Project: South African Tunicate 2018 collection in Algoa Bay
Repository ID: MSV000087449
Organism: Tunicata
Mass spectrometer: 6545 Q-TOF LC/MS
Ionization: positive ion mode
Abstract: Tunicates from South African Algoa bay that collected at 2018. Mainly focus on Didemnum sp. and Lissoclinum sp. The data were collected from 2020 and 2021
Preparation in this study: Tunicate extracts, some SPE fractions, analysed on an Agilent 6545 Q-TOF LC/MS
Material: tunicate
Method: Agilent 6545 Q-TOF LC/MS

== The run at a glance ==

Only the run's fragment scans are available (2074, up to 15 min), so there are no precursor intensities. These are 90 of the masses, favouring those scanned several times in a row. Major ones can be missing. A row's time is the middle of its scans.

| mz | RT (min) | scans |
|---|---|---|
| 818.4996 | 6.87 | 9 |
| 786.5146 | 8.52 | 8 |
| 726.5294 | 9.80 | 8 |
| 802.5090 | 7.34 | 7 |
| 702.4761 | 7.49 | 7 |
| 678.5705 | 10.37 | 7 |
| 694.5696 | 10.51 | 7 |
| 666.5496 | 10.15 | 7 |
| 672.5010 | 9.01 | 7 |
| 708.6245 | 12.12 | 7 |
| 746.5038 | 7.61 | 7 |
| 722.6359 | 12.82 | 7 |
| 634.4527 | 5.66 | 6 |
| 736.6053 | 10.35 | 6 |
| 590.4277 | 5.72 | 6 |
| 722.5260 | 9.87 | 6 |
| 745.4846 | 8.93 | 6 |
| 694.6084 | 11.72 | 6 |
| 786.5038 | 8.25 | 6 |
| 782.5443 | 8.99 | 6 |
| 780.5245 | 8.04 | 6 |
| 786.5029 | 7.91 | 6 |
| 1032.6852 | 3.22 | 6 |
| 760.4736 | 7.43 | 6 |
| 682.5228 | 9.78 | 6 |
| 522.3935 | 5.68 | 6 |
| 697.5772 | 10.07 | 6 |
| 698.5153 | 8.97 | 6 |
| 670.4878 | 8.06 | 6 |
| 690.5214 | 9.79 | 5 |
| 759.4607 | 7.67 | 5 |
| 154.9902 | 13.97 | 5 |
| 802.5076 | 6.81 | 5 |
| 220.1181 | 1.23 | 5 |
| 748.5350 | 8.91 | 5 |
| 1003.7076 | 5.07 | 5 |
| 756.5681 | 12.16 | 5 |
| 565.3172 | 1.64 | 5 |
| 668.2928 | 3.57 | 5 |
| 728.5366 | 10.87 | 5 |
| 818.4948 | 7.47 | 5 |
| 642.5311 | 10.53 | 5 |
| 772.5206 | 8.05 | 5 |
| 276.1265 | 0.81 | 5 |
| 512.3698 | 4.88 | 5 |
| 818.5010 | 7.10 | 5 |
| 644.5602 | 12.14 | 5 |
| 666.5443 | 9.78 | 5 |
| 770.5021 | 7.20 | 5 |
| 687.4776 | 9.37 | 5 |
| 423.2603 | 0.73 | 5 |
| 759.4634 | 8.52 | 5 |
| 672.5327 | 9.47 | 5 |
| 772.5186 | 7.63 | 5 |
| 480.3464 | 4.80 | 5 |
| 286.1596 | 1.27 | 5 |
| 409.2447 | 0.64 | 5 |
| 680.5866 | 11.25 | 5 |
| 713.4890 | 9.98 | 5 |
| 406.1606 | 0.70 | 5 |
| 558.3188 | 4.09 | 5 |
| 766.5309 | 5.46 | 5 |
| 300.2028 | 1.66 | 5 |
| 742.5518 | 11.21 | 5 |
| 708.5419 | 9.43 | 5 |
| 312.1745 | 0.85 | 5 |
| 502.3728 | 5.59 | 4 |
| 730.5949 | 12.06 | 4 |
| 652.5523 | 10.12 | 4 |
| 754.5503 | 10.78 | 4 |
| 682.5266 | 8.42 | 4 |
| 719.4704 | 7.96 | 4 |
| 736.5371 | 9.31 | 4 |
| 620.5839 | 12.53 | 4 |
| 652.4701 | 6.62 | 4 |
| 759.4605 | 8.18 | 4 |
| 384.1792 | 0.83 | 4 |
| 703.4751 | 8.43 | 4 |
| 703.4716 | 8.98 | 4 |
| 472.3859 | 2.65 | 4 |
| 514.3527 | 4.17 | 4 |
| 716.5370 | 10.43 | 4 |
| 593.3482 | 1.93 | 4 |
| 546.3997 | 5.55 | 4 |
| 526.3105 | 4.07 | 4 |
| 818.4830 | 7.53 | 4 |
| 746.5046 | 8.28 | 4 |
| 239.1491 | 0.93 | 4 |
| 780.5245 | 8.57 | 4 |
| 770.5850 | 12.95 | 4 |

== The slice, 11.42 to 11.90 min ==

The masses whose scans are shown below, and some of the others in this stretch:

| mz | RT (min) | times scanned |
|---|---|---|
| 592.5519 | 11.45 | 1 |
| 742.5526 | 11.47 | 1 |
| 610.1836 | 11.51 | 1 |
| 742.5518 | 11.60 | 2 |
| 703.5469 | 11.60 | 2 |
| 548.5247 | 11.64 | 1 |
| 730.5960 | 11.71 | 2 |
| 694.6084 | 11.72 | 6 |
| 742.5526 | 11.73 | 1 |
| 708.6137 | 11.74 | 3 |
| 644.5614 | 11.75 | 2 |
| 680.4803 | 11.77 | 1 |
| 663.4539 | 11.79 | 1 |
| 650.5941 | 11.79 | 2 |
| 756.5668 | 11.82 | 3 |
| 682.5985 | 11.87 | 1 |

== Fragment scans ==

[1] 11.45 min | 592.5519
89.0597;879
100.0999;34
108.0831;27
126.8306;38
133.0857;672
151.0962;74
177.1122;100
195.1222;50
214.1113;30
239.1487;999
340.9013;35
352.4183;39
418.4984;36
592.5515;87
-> Ion C34H74NO6+, likely [M+NH4]+ of C34H70O6; structure open.
Chance of each structure for C34H70O6 [M+NH4]+:
  CCCCCCCCCCCCCCCCCCCCCCCCOCCOCCOCCOCCOCCO (in silico) (12%)
  CCCCCCCCCCCCOCCOCCOCCOCCOCCOCCCCCCCCCCCC (12%)
  something else (76%)
Peaks:
  592.5515 = C34H74NO6+ precursor
  239.1487 = C10H23O6+
  195.1222 = C8H19O5+
  151.0962 = C6H15O4+

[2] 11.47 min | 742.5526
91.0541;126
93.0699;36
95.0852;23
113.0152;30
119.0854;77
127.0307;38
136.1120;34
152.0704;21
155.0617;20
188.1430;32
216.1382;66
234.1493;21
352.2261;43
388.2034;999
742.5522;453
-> By mass alone: 119.0854 C9H11+, 91.0541 C7H7+. Candidate ion formulas, none certain: C45H77NO5P+ 0.12. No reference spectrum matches.

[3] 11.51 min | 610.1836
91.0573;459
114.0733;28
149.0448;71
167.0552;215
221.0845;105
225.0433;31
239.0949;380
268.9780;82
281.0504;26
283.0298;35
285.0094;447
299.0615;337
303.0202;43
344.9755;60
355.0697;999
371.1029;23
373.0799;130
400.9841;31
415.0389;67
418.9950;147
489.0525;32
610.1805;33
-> Likely siloxane background ion.

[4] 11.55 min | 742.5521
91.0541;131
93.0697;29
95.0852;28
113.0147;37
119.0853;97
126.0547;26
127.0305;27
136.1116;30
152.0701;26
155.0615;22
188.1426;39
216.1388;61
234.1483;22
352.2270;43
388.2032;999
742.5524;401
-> By mass alone: 119.0853 C9H11+, 91.0541 C7H7+. Candidate ion formulas, none certain: C45H77NO5P+ 0.12. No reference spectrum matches.

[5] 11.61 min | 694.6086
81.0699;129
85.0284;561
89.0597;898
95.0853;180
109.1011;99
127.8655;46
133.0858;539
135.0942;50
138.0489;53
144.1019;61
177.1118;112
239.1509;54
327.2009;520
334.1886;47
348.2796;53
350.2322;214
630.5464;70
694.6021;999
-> By mass alone: 109.1011 C8H13+, 95.0853 C7H11+, 89.0597 C4H9O2+, 85.0284 C4H5O2+, 81.0699 C6H9+. No formula scored well. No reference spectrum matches.

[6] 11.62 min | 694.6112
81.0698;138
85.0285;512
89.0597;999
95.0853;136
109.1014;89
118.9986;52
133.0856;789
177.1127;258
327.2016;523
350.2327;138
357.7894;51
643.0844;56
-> By mass alone: 109.1014 C8H13+, 95.0853 C7H11+, 89.0597 C4H9O2+, 85.0285 C4H5O2+, 81.0698 C6H9+. No formula scored well. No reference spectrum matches.

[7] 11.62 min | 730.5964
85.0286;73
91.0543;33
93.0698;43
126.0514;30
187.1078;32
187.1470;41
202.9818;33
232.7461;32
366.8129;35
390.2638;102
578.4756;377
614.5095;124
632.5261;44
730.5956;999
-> By mass alone: 93.0698 C7H9+, 91.0543 C7H7+, 85.0286 C4H5O2+. No formula scored well. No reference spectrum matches.

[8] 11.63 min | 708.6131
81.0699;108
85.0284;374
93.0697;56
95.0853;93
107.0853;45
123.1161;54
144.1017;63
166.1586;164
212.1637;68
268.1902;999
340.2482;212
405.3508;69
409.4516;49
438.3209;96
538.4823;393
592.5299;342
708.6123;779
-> Candidate ion formulas, none certain: C43H82NO6+ 0.84. Under C43H82NO6+: peaks explained: 592.5299 C37H70NO4+, 538.4823 C33H64NO4+, 438.3209 C25H44NO5+, 340.2482 C19H34NO4+, 268.1902 C15H26NO3+, 212.1637 C12H22NO2+, 166.1586 C11H20N+, 123.1161 C9H15+, 107.0853 C8H11+, 95.0853 C7H11+, 93.0697 C7H9+, 85.0284 C4H5O2+, 81.0699 C6H9+. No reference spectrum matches.

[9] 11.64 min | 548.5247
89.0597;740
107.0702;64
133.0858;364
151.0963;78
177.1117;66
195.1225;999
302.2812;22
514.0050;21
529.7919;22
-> Tentative composition C32H70NO5+.
Chance of each structure for C32H66O5 [M+NH4]+:
  CCCCCCCCCCCCCCCCCCCCCCCCOCCOCCOCCOCCO (in silico) (15%)
  something else (85%)
Peaks:
  195.1225 = C8H19O5+
  151.0963 = C6H15O4+
  107.0702 = C4H11O3+

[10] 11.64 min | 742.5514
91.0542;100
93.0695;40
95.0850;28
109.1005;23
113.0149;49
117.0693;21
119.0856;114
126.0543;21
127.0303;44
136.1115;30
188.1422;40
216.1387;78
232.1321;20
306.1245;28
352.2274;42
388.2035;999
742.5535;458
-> By mass alone: 119.0856 C9H11+, 91.0542 C7H7+. Candidate ion formulas, none certain: C45H77NO5P+ 0.09. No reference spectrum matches.

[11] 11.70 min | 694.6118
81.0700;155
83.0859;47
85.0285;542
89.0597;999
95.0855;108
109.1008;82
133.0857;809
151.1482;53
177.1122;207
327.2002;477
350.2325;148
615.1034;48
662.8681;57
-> By mass alone: 151.1482 C11H19+, 109.1008 C8H13+, 95.0855 C7H11+, 89.0597 C4H9O2+, 85.0285 C4H5O2+, 81.0700 C6H9+. No formula scored well. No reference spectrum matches.

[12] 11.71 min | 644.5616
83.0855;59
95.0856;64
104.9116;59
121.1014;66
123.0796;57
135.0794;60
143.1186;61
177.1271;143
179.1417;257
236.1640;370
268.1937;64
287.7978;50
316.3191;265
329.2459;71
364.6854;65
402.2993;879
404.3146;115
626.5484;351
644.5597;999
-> Tentative composition C41H74NO4+.
Peaks:
  644.5597 = C41H74NO4+ precursor
  626.5484 = C41H72NO3+ (H2O lost)
  404.3146 = C25H42NO3+
  402.2993 = C25H40NO3+
  329.2459 = C22H33O2+
  316.3191 = C19H42NO2+
  236.1640 = C14H22NO2+
  177.1271 = C12H17O+
  135.0794 = C9H11O+
  123.0796 = C8H11O+
  121.1014 = C9H13+
  95.0856 = C7H11+
  83.0855 = C6H11+

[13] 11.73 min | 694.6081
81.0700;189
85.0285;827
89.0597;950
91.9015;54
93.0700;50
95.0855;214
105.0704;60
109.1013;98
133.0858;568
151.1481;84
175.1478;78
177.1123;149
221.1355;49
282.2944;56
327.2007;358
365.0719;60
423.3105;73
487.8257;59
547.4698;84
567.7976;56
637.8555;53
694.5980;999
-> By mass alone: 151.1481 C11H19+, 109.1013 C8H13+, 105.0704 C8H9+, 95.0855 C7H11+, 93.0700 C7H9+, 89.0597 C4H9O2+, 85.0285 C4H5O2+, 81.0700 C6H9+. No formula scored well. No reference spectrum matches.

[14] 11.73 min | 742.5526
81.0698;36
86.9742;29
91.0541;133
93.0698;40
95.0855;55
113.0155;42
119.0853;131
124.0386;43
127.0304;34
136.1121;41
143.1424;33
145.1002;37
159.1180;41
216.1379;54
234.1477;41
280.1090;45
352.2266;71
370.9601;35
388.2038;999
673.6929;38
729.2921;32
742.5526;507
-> By mass alone: 119.0853 C9H11+, 95.0855 C7H11+, 91.0541 C7H7+. Candidate ion formulas, none certain: C45H77NO5P+ 0.09. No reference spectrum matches.

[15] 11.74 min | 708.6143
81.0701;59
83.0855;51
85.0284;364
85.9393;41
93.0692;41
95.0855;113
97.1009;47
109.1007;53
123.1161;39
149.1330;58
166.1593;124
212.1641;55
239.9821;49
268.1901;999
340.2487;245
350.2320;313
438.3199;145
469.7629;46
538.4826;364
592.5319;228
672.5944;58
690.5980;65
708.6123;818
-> Candidate ion formulas, none certain: C43H82NO6+ 0.77. Under C43H82NO6+: fragments: 672.5944 C43H78NO4+, 592.5319 C37H70NO4+, 538.4826 C33H64NO4+, 438.3199 C25H44NO5+, 350.2320 C20H32NO4+, 340.2487 C19H34NO4+, 268.1901 C15H26NO3+, 212.1641 C12H22NO2+, 166.1593 C11H20N+, 149.1330 C11H17+, 109.1007 C8H13+, 97.1009 C7H13+, 95.0855 C7H11+, 93.0692 C7H9+, 85.0284 C4H5O2+, 83.0855 C6H11+, 81.0701 C6H9+. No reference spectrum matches.

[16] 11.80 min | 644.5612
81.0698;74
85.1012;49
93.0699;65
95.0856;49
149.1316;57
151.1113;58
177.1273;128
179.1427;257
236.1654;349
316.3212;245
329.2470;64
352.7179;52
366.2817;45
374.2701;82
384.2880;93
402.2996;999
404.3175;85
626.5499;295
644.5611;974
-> Tentative composition C41H74NO4+.
Peaks:
  644.5611 = C41H74NO4+ precursor
  626.5499 = C41H72NO3+ (H2O lost)
  404.3175 = C25H42NO3+
  402.2996 = C25H40NO3+
  374.2701 = C23H36NO3+
  329.2470 = C22H33O2+
  316.3212 = C19H42NO2+
  236.1654 = C14H22NO2+
  179.1427 = C12H19O+
  177.1273 = C12H17O+
  151.1113 = C10H15O+
  149.1316 = C11H17+
  95.0856 = C7H11+
  93.0699 = C7H9+
  85.1012 = C6H13+
  81.0698 = C6H9+

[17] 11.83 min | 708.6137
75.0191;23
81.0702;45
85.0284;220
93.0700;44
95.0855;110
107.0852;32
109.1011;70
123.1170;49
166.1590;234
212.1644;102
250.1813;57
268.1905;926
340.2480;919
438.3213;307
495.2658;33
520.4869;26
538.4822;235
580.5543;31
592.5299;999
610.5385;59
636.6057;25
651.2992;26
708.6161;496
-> Candidate ion formulas, none certain: C43H82NO6+ 0.71. Under C43H82NO6+: fragments: 610.5385 C37H72NO5+, 592.5299 C37H70NO4+, 538.4822 C33H64NO4+, 438.3213 C25H44NO5+, 340.2480 C19H34NO4+, 268.1905 C15H26NO3+, 250.1813 C15H24NO2+, 212.1644 C12H22NO2+, 166.1590 C11H20N+, 123.1170 C9H15+, 109.1011 C8H13+, 95.0855 C7H11+, 93.0700 C7H9+, 85.0284 C4H5O2+, 81.0702 C6H9+. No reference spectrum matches.

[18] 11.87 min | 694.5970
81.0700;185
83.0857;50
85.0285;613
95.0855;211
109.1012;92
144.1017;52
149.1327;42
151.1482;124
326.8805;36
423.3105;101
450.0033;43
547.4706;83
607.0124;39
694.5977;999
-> Ion C42H80NO6+, likely [M]+ of C42H80NO6; structure open.
Peaks:
  694.5977 = C42H80NO6+ precursor
  547.4706 = C35H63O4+
  423.3105 = C25H43O5+
  151.1482 = C11H19+
  149.1327 = C11H17+
  144.1017 = C7H14NO2+
  109.1012 = C8H13+
  95.0855 = C7H11+
  85.0285 = C4H5O2+
  83.0857 = C6H11+
  81.0700 = C6H9+

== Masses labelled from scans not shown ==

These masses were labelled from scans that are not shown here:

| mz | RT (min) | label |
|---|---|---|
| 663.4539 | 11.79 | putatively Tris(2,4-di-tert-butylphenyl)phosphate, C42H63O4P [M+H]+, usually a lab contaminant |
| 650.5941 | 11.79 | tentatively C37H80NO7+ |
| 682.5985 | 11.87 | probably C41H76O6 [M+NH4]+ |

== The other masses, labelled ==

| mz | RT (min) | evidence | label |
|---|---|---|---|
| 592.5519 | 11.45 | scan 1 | probably C34H70O6 [M+NH4]+ |
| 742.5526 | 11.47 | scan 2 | no label |
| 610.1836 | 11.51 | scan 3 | probably a siloxane background ion |
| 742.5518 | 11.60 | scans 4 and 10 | no label |
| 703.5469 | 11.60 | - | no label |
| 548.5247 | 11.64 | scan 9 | tentatively C32H70NO5+ |
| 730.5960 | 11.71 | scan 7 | no label |
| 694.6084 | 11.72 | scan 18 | probably C42H80NO6 [M]+ |
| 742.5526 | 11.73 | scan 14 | no label |
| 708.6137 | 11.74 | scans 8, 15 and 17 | no label |
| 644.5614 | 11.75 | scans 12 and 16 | tentatively C41H74NO4+ |
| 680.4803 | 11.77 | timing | probably [M+NH4]+ of the molecule that gives 663.4539 (putatively Tris(2,4-di-tert-butylphenyl)phosphate), usually a lab contaminant |
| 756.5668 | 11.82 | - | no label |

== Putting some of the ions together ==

- At 11.79 min, 2 masses probably come from one molecule, putatively Tris(2,4-di-tert-butylphenyl)phosphate (C42H63O4P), usually a lab contaminant: 663.4539 [M+H]+ and 680.4803 [M+NH4]+.